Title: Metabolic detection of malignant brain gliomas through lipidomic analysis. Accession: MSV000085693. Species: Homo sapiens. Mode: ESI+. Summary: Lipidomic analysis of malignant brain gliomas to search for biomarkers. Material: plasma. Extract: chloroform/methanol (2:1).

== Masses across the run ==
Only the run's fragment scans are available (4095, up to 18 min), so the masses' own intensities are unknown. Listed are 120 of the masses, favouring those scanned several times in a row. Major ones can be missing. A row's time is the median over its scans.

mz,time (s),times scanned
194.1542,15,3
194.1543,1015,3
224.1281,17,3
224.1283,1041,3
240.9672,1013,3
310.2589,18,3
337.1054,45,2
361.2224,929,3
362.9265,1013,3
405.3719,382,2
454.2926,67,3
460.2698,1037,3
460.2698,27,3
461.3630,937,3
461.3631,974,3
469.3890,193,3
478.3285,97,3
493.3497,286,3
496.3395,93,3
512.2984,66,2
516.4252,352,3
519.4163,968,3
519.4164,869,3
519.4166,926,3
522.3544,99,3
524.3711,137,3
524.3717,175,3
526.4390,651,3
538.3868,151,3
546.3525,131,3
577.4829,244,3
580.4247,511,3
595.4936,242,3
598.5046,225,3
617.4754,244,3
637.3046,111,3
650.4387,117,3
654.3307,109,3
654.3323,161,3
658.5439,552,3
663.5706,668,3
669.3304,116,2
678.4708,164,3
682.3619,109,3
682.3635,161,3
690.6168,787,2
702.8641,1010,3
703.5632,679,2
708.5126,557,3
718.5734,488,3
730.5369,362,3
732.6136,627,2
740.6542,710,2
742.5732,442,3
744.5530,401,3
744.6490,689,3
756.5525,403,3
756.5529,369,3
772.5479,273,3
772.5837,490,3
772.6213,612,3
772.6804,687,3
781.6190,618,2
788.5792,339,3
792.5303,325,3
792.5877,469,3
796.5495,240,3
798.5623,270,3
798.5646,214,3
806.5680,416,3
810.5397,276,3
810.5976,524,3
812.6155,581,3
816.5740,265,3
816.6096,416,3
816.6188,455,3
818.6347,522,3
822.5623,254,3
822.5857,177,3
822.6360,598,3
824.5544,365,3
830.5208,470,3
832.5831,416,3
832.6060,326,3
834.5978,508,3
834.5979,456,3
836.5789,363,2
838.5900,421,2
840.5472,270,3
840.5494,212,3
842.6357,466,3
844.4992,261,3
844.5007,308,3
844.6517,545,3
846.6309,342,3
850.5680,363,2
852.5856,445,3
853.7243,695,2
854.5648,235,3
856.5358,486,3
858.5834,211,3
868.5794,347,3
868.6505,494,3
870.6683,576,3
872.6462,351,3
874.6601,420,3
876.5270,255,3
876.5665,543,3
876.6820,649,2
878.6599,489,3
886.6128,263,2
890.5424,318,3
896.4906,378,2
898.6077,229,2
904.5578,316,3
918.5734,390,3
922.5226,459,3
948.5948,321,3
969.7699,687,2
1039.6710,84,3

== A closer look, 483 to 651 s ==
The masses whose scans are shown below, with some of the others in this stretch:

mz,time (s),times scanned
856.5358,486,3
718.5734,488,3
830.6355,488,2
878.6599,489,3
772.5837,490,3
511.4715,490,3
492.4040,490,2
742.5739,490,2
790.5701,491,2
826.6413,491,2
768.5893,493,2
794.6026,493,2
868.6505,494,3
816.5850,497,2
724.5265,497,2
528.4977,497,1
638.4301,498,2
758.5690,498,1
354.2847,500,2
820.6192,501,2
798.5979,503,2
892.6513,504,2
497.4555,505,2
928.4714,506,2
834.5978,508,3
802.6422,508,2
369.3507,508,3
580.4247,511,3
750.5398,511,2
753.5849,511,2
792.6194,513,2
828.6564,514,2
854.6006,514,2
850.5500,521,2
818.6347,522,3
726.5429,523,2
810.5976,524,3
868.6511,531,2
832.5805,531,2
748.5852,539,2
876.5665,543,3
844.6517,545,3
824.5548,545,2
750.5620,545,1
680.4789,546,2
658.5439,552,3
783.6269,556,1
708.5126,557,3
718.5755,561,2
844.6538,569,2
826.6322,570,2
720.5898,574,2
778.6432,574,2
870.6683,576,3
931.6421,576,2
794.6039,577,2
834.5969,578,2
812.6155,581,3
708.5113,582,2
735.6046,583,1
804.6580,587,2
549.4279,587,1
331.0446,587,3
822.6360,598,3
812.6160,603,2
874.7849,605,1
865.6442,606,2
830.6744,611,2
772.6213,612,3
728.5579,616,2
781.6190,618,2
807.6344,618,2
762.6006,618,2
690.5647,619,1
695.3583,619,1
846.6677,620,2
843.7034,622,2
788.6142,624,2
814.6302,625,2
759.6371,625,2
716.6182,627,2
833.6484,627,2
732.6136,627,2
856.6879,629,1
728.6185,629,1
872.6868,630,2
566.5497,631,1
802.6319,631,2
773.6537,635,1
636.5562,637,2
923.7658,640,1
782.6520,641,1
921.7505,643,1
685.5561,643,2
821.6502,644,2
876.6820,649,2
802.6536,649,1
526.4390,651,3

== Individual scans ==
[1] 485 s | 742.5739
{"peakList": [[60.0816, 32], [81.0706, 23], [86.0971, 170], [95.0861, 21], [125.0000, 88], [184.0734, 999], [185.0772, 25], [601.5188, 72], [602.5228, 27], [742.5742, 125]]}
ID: Level 3: PC O-34:3 | C42H80NO7P | [M+H]+. Sum composition; the individual chains are not resolved.
Annotated peaks: 86.0971 C5H12N+ | 125.0000 C2H6O4P+ | 601.5188 C39H69O4+ | 742.5742 precursor

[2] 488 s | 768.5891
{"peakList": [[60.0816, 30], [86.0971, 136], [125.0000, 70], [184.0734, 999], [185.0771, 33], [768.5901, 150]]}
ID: [M+H]+ of PC O-36:4, C44H82NO7P (rule-based lipid annotation). Only the total of carbons and double bonds is known.
Annotated peaks: 86.0971 C5H12N+ | 125.0000 C2H6O4P+ | 768.5901 precursor

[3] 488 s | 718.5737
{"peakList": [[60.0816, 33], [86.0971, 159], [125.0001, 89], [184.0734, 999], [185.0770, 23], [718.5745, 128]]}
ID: ether phosphatidylcholine; PC O-32:1; C40H80NO7P; [M+H]+.
Annotated peaks: 86.0971 C5H12N+ | 125.0001 C2H6O4P+ | 718.5745 precursor

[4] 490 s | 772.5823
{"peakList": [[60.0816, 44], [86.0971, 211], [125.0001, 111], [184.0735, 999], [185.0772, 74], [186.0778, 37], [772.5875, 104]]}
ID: Ion formula C43H83NO8P+; adduct and structure open. Estimated probability 0.99.
Annotated peaks: 60.0816 C3H10N+ | 86.0971 C5H12N+ | 125.0001 C2H6O4P+ | 772.5875 precursor

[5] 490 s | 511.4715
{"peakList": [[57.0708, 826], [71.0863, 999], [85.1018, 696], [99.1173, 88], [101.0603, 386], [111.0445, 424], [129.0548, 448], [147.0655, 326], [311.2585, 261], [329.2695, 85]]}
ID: Ion formula C32H63O4+; adduct and structure open. Estimated probability 0.99.
Annotated peaks: 57.0708 C4H9+ | 71.0863 C5H11+ | 85.1018 C6H13+ | 99.1173 C7H15+ | 101.0603 C5H9O2+ | 111.0445 C6H7O2+ | 129.0548 C6H9O3+ | 147.0655 C6H11O4+ | 311.2585 C19H35O3+ | 329.2695 C19H37O4+

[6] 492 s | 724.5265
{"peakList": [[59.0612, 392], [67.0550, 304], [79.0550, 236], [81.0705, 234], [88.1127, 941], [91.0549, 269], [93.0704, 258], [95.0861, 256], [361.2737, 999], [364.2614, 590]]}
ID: Ion formula C41H75NO7P+; adduct and structure open. Estimated probability 0.99.
Annotated peaks: 67.0550 C5H7+ | 79.0550 C6H7+ | 81.0705 C6H9+ | 88.1127 C5H14N+ | 91.0549 C7H7+ | 93.0704 C7H9+ | 95.0861 C7H11+ | 361.2737 C23H37O3+ | 364.2614 C18H39NO4P+

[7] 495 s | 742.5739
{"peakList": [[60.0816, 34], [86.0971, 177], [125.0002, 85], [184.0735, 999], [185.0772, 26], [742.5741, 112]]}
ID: ether phosphatidylcholine; PC O-34:3; C42H80NO7P; [M+H]+. Only the total of carbons and double bonds is known.
Annotated peaks: 86.0971 C5H12N+ | 125.0002 C2H6O4P+ | 742.5741 precursor

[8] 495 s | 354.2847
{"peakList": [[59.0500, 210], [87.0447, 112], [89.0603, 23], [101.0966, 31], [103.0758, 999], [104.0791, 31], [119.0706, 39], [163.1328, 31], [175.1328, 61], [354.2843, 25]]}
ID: Likely formula C17H36O6 ([M+NH4]+, ion C17H40NO6+). Estimated probability 0.95.
Annotated peaks: 59.0500 C3H7O+ | 87.0447 C4H7O2+ | 103.0758 C5H11O2+ | 175.1328 C9H19O3+ | 354.2843 precursor
Possible structures for C17H36O6 [M+NH4]+ (probability): CCCCOCCOCCOCOCCOCCOCCCC: 0.42 | other: 0.58

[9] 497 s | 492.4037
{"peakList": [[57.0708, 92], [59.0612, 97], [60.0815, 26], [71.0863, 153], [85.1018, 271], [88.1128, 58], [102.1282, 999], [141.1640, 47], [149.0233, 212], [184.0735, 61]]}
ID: Ion formula C30H54NO4+; adduct and structure open. Estimated probability 0.97.
Annotated peaks: 57.0708 C4H9+ | 71.0863 C5H11+ | 85.1018 C6H13+ | 141.1640 C10H21+ | 149.0233 C8H5O3+

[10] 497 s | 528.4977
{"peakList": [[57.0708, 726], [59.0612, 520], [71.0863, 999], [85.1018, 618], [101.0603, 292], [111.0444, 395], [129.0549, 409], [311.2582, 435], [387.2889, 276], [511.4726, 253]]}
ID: Likely formula C32H62O4 ([M+NH4]+, ion C32H66NO4+). Estimated probability 0.95. Class: Fatty Acyls.
Annotated peaks: 57.0708 C4H9+ | 71.0863 C5H11+ | 85.1018 C6H13+ | 101.0603 C5H9O2+ | 111.0444 C6H7O2+ | 129.0549 C6H9O3+ | 511.4726 C32H63O4+ (NH3 lost)
Possible structures for C32H62O4 [M+NH4]+ (probability): bis(11-methyldodecyl) hexanedioate, CC(C)CCCCCCCCCCOC(=O)CCCCC(=O)OCCCCCCCCCCC(C)C: 0.08 | ditridecyl hexanedioate, CCCCCCCCCCCCCOC(=O)CCCCC(=O)OCCCCCCCCCCCCC: 0.07 | other: 0.85

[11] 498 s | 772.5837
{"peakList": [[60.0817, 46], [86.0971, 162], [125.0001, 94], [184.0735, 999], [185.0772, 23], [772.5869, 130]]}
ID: Ion formula C43H83NO8P+; adduct and structure open. Estimated probability 0.99.
Annotated peaks: 60.0817 C3H10N+ | 86.0971 C5H12N+ | 125.0001 C2H6O4P+ | 772.5869 precursor

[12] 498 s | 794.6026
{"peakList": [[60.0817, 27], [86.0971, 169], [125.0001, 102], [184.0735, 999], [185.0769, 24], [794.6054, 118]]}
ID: ether phosphatidylcholine; PC O-38:5; C46H84NO7P; [M+H]+. Only the total of carbons and double bonds is known.
Annotated peaks: 86.0971 C5H12N+ | 125.0001 C2H6O4P+ | 794.6054 precursor

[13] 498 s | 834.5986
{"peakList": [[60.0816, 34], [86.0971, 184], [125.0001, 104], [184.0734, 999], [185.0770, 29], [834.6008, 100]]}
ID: PC 40:6, C48H84NO8P, [M+H]+; phosphatidylcholine by its class-specific fragments. Sum composition; the individual chains are not resolved.
Annotated peaks: 86.0971 C5H12N+ | 125.0001 C2H6O4P+ | 834.6008 precursor

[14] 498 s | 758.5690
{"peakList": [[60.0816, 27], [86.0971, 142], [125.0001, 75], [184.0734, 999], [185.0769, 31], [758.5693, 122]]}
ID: Level 3: PC 34:2 | C42H80NO8P | [M+H]+.
Annotated peaks: 86.0971 C5H12N+ | 125.0001 C2H6O4P+ | 758.5693 precursor

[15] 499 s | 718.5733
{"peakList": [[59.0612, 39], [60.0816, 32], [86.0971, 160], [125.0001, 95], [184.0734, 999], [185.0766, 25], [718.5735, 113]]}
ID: Level 3: PC O-32:1 | C40H80NO7P | [M+H]+. Only the total of carbons and double bonds is known.
Annotated peaks: 86.0971 C5H12N+ | 125.0001 C2H6O4P+ | 718.5735 precursor

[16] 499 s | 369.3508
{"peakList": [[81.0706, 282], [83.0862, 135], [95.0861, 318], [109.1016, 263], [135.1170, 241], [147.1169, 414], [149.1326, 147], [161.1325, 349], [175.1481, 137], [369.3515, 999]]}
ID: Ion formula C27H45+; adduct and structure open. Estimated probability 1.00.
Annotated peaks: 81.0706 C6H9+ | 83.0862 C6H11+ | 95.0861 C7H11+ | 109.1016 C8H13+ | 135.1170 C10H15+ | 147.1169 C11H15+ | 149.1326 C11H17+ | 161.1325 C12H17+ | 175.1481 C13H19+ | 369.3515 precursor

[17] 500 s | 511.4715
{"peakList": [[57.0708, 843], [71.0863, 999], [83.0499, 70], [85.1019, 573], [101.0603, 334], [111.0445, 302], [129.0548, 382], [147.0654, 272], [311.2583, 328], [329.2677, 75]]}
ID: Ion formula C32H63O4+; adduct and structure open. Estimated probability 0.98. Class: Fatty Acyls.
Annotated peaks: 57.0708 C4H9+ | 71.0863 C5H11+ | 83.0499 C5H7O+ | 85.1019 C6H13+ | 101.0603 C5H9O2+ | 111.0445 C6H7O2+ | 129.0548 C6H9O3+ | 147.0654 C6H11O4+ | 311.2583 C19H35O3+

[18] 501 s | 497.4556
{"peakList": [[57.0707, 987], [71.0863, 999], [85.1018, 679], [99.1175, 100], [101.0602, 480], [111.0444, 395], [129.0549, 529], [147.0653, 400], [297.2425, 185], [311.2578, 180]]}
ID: Ion formula C31H61O4+; adduct and structure open. Estimated probability 0.99.
Annotated peaks: 57.0707 C4H9+ | 71.0863 C5H11+ | 85.1018 C6H13+ | 99.1175 C7H15+ | 101.0602 C5H9O2+ | 111.0444 C6H7O2+ | 129.0549 C6H9O3+ | 147.0653 C6H11O4+ | 297.2425 C18H33O3+ | 311.2578 C19H35O3+

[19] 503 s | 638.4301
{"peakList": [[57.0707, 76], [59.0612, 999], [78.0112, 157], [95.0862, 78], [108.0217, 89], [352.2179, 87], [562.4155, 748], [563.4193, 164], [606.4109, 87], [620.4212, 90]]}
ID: Ion C31H54F2N9O3+; neutral C31H53F2N9O3, RDBE 9; structure open.
Annotated peaks: 57.0707 C4H9+ | 59.0612 C2H7N2+ | 95.0862 C7H11+ | 606.4109 C30H50F2N9O2+ (CH4O lost) | 620.4212 C31H52F2N9O2+ (H2O lost)

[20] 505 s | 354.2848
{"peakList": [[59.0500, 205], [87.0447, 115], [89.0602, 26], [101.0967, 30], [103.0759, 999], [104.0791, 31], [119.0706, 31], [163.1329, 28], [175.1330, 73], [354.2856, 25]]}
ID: Likely formula C17H36O6 ([M+NH4]+, ion C17H40NO6+). Estimated probability 0.95. Class: Organooxygen compounds.
Annotated peaks: 59.0500 C3H7O+ | 87.0447 C4H7O2+ | 103.0759 C5H11O2+ | 175.1330 C9H19O3+ | 354.2856 precursor
Possible structures for C17H36O6 [M+NH4]+ (probability): CCCCOCCOCCOCOCCOCCOCCCC: 0.42 | other: 0.58

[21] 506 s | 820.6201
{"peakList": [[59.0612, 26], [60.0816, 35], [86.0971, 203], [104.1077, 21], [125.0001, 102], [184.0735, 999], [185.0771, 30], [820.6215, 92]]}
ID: [M+H]+ of PC O-40:6, C48H86NO7P (rule-based lipid annotation). Only the total of carbons and double bonds is known.
Annotated peaks: 86.0971 C5H12N+ | 125.0001 C2H6O4P+ | 820.6215 precursor

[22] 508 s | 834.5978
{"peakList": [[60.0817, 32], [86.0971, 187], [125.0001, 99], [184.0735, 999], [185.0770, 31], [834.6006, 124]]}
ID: [M+H]+ of PC 40:6, C48H84NO8P (rule-based lipid annotation). Sum composition; the individual chains are not resolved.
Annotated peaks: 86.0971 C5H12N+ | 125.0001 C2H6O4P+ | 834.6006 precursor

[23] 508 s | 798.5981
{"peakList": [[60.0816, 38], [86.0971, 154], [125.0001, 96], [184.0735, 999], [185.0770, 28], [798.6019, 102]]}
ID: Ion formula C45H85NO8P+; adduct and structure open. Estimated probability 1.00.
Annotated peaks: 86.0971 C5H12N+ | 125.0001 C2H6O4P+ | 798.6019 precursor

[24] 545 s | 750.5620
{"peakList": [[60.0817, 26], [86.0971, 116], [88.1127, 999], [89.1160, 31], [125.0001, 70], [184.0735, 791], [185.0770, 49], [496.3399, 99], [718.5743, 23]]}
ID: Low-mass fragments fit 88.1127 C5H14N+, 86.0971 C5H12N+. No confident formula. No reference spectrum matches.

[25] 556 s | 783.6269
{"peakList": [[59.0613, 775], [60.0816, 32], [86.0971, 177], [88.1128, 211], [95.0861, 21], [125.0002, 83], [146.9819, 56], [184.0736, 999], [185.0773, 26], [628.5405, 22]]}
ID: Low-mass fragments fit 88.1128 C5H14N+, 86.0971 C5H12N+, 59.0613 C2H7N2+. No confident formula. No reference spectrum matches.

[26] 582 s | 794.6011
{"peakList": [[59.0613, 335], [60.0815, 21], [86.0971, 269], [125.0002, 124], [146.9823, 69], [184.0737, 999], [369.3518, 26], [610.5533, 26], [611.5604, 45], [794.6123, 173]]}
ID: Probably PC O-38:5, C46H84NO7P, as [M+H]+. Estimated probability 0.89.
Annotated peaks: 86.0971 C5H12N+ | 125.0002 C2H6O4P+ | 794.6123 precursor

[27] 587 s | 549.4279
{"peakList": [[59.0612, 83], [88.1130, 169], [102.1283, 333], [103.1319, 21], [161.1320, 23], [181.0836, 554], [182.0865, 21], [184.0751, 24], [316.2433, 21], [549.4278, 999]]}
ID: Tentative composition C32H62KO4+. This ion alone may not settle the call. Much of the strong signal is not assigned to this ion.

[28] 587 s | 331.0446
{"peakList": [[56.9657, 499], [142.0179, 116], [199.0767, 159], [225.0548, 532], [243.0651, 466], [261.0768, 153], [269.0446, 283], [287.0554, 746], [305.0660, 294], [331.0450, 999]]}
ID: Precursor loses CO2 to 287.0554. No confident formula. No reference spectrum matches.

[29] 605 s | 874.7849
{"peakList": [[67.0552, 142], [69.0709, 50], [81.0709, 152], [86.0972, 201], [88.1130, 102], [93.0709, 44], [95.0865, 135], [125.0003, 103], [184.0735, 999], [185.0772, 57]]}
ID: Low-mass fragments fit 95.0865 C7H11+, 88.1130 C5H14N+, 86.0972 C5H12N+, 81.0709 C6H9+, 69.0709 C5H9+, 67.0552 C5H7+. No confident formula. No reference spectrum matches.

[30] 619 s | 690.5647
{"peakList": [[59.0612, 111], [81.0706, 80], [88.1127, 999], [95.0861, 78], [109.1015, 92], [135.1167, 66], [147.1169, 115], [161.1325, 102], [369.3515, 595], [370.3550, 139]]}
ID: Low-mass fragments fit 161.1325 C12H17+, 147.1169 C11H15+, 135.1167 C10H15+, 109.1015 C8H13+, 95.0861 C7H11+, 88.1127 C5H14N+, 81.0706 C6H9+, 59.0612 C2H7N2+. No confident formula. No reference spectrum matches.

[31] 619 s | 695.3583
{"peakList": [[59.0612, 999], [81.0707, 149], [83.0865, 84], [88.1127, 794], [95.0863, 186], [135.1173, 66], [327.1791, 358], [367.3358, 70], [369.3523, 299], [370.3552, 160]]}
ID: Low-mass fragments fit 135.1173 C10H15+, 95.0863 C7H11+, 88.1127 C5H14N+, 83.0865 C6H11+, 81.0707 C6H9+, 59.0612 C2H7N2+. No confident formula. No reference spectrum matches.

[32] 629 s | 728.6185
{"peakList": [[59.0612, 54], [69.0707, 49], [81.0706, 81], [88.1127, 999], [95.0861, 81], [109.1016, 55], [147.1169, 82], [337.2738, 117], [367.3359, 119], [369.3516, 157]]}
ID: Likely formula C46H81NO5 ([M+H]+, ion C46H82NO5+). Estimated probability 0.81.
Annotated peaks: 69.0707 C5H9+ | 81.0706 C6H9+ | 88.1127 C5H14N+ | 95.0861 C7H11+ | 109.1016 C8H13+ | 147.1169 C11H15+ | 337.2738 C21H37O3+ | 367.3359 C27H43+ | 369.3516 C27H45+
Possible structures for C46H81NO5 [M+H]+ (probability): CCC=CCC=CCC=CCC=CCCCCCCCCC(=O)OC(CCCCCCCCCCCCC)CCCCCCCC(=O)NCC(=O)O: 0.05 | CCCCCC=CCC=CCCCCCCCC(=O)OC(CCCCCC=CCC=CCCCCCCC)CCCCCCCC(=O)NCC(=O)O: 0.04 | CCC=CCC=CCC=CCC=CCCCCCCCCCCC(=O)OC(CCCCCCCCCCC)CCCCCCCC(=O)NCC(=O)O: 0.04 | CCC=CCC=CCC=CCC=CCCCCC(=O)OC(CCCCCCCCCCCCCCCCC)CCCCCCCC(=O)NCC(=O)O: 0.04 | CCC=CCC=CCC=CCC=CCCCCCCCCCCCCC(=O)OC(CCCCCCCCC)CCCCCCCC(=O)NCC(=O)O: 0.04 | other: 0.79

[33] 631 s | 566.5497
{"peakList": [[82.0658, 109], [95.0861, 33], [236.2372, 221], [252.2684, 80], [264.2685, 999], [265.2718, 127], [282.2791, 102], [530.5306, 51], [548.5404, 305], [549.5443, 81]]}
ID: [M+H]+ of Cer 18:1;O2/18:0, C36H71NO3 (rule-based lipid annotation). Double-bond positions are not determined.
Annotated peaks: 82.0658 C5H8N+ | 236.2372 C16H30N+ | 252.2684 C17H34N+ | 264.2685 C18H34N+ | 282.2791 C18H36NO+ | 530.5306 C36H68NO+ (2 H2O lost) | 548.5404 C36H70NO2+ (H2O lost)

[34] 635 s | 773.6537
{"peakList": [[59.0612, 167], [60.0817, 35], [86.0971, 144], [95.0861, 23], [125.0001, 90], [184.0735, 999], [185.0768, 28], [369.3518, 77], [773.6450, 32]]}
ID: Level 3: SM 39:1;O2 | C44H89N2O6P | [M+H]+. Only the total of carbons and double bonds is known.
Annotated peaks: 59.0612 C2H7N2+ | 86.0971 C5H12N+ | 125.0001 C2H6O4P+ | 369.3518 C27H45+

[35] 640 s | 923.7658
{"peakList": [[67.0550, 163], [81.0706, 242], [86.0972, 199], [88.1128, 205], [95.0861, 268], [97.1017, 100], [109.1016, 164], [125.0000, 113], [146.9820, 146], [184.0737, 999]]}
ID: Low-mass fragments fit 109.1016 C8H13+, 97.1017 C7H13+, 95.0861 C7H11+, 88.1128 C5H14N+, 86.0972 C5H12N+, 81.0706 C6H9+, 67.0550 C5H7+. No confident formula. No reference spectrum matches.

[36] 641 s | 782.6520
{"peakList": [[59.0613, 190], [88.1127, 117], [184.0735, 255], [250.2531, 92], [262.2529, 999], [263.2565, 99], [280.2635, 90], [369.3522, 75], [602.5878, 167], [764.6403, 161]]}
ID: Likely formula C46H87NO8 ([M+H]+, ion C46H88NO8+). Estimated probability 0.95.
Annotated peaks: 88.1127 C5H14N+ | 250.2531 C17H32N+ | 262.2529 C18H32N+ | 280.2635 C18H34NO+ | 369.3522 C27H45+ | 602.5878 C40H76NO2+ | 764.6403 C46H86NO7+ (H2O lost)

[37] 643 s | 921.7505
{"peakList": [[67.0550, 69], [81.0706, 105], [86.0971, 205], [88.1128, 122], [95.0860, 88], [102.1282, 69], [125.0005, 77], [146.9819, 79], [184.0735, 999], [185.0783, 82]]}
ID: Low-mass fragments fit 102.1282 C6H16N+, 95.0860 C7H11+, 88.1128 C5H14N+, 86.0971 C5H12N+, 81.0706 C6H9+, 67.0550 C5H7+. No confident formula. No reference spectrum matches.

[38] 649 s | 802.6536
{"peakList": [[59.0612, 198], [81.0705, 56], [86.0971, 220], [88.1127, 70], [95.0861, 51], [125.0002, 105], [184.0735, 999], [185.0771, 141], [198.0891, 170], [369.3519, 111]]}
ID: Low-mass fragments fit 95.0861 C7H11+, 88.1127 C5H14N+, 86.0971 C5H12N+, 81.0705 C6H9+, 59.0612 C2H7N2+. No confident formula. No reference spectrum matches.

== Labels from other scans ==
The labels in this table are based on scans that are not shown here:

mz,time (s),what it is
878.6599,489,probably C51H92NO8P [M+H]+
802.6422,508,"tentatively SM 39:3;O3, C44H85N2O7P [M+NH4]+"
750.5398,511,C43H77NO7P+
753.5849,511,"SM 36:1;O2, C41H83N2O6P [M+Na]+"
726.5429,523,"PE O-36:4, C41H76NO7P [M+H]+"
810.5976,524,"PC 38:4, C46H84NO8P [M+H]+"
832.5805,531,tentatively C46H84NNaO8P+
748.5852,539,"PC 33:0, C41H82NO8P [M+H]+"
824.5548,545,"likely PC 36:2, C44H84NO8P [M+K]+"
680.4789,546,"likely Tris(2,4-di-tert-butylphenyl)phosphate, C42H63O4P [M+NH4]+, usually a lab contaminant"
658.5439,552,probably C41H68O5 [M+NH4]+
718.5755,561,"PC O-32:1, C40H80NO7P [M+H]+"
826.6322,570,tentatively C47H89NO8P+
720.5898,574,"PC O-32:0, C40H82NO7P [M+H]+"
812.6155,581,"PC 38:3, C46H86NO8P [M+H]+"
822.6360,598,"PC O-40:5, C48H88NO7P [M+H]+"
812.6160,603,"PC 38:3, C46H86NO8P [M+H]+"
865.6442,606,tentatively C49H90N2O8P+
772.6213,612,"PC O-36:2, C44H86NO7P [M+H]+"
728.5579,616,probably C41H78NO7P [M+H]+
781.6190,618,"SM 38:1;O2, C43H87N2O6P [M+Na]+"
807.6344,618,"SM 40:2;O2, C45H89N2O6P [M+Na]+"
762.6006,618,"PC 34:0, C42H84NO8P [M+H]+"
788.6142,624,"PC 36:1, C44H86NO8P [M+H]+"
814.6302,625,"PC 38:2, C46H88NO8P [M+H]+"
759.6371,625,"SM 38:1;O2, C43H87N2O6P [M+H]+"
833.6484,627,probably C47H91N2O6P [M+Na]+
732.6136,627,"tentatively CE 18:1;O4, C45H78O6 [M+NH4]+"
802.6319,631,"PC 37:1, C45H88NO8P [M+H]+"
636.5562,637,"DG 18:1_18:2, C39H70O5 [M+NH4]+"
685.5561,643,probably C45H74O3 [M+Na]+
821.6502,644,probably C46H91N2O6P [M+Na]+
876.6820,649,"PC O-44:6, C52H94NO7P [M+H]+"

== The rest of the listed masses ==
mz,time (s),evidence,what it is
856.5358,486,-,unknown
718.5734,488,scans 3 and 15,"PC O-32:1, C40H80NO7P [M+H]+"
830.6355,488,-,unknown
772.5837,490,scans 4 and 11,C43H83NO8P+
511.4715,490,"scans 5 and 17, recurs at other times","C32H63O4+ (perhaps background, or a peak's tail)"
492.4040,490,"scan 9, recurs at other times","C30H54NO4+ (perhaps background, or a peak's tail)"
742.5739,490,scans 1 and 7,"PC O-34:3, C42H80NO7P [M+H]+"
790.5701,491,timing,probably [M+Na]+ of the molecule that gives 768.5893 (PC O-36:4)
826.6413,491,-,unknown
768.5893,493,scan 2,"PC O-36:4, C44H82NO7P [M+H]+"
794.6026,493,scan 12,"PC O-38:5, C46H84NO7P [M+H]+"
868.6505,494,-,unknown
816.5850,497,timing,probably [M+Na]+ of the molecule that gives 794.6026 (PC O-38:5)
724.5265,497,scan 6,C41H75NO7P+
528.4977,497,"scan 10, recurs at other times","probably C32H62O4 [M+NH4]+ (perhaps background, or a peak's tail)"
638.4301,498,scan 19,C31H54F2N9O3+
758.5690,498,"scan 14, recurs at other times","PC 34:2, C42H80NO8P [M+H]+ (perhaps background, or a peak's tail)"
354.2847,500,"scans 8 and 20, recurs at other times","probably C17H36O6 [M+NH4]+ (perhaps background, or a peak's tail)"
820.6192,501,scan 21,"PC O-40:6, C48H86NO7P [M+H]+"
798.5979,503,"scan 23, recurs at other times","C45H85NO8P+ (perhaps background, or a peak's tail)"
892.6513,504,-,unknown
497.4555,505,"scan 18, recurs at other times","C31H61O4+ (perhaps background, or a peak's tail)"
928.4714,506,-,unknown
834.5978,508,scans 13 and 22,"PC 40:6, C48H84NO8P [M+H]+"
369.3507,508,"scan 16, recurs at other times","C27H45+ (perhaps background, or a peak's tail)"
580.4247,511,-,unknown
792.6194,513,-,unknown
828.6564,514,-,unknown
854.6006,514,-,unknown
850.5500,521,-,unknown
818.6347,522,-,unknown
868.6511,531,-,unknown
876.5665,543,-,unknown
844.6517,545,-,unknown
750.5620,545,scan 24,unknown
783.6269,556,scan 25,unknown
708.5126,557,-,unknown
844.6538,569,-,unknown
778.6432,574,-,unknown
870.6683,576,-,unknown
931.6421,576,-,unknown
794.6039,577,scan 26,"likely PC O-38:5, C46H84NO7P [M+H]+"
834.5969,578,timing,probably [M+Na]+ of the molecule that gives 812.6155 (PC 38:3)
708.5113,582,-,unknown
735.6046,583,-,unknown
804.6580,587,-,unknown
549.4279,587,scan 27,tentatively C32H62KO4+ (the spectrum may be mixed)
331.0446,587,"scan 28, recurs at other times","unknown (perhaps background, or a peak's tail)"
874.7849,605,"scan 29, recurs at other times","unknown (perhaps background, or a peak's tail)"
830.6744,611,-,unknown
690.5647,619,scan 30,unknown
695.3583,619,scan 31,unknown
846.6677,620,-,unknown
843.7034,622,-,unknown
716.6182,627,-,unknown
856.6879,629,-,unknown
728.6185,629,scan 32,probably C46H81NO5 [M+H]+
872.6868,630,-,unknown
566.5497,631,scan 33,"Cer 18:1;O2/18:0, C36H71NO3 [M+H]+"
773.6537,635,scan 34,"SM 39:1;O2, C44H89N2O6P [M+H]+"
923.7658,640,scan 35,unknown
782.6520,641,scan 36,probably C46H87NO8 [M+H]+
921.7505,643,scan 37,unknown
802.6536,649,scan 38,unknown
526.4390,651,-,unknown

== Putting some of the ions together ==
- At 493 s, 2 masses probably come from one molecule, PC O-36:4 (C44H82NO7P): 768.5893 [M+H]+ and 790.5701 [M+Na]+.
- At 493 s, 2 masses probably come from one molecule, PC O-38:5 (C46H84NO7P): 794.6026 [M+H]+ and 816.5850 [M+Na]+.
- At 581 s, 2 masses probably come from one molecule, PC 38:3 (C46H86NO8P): 812.6155 [M+H]+ and 834.5969 [M+Na]+.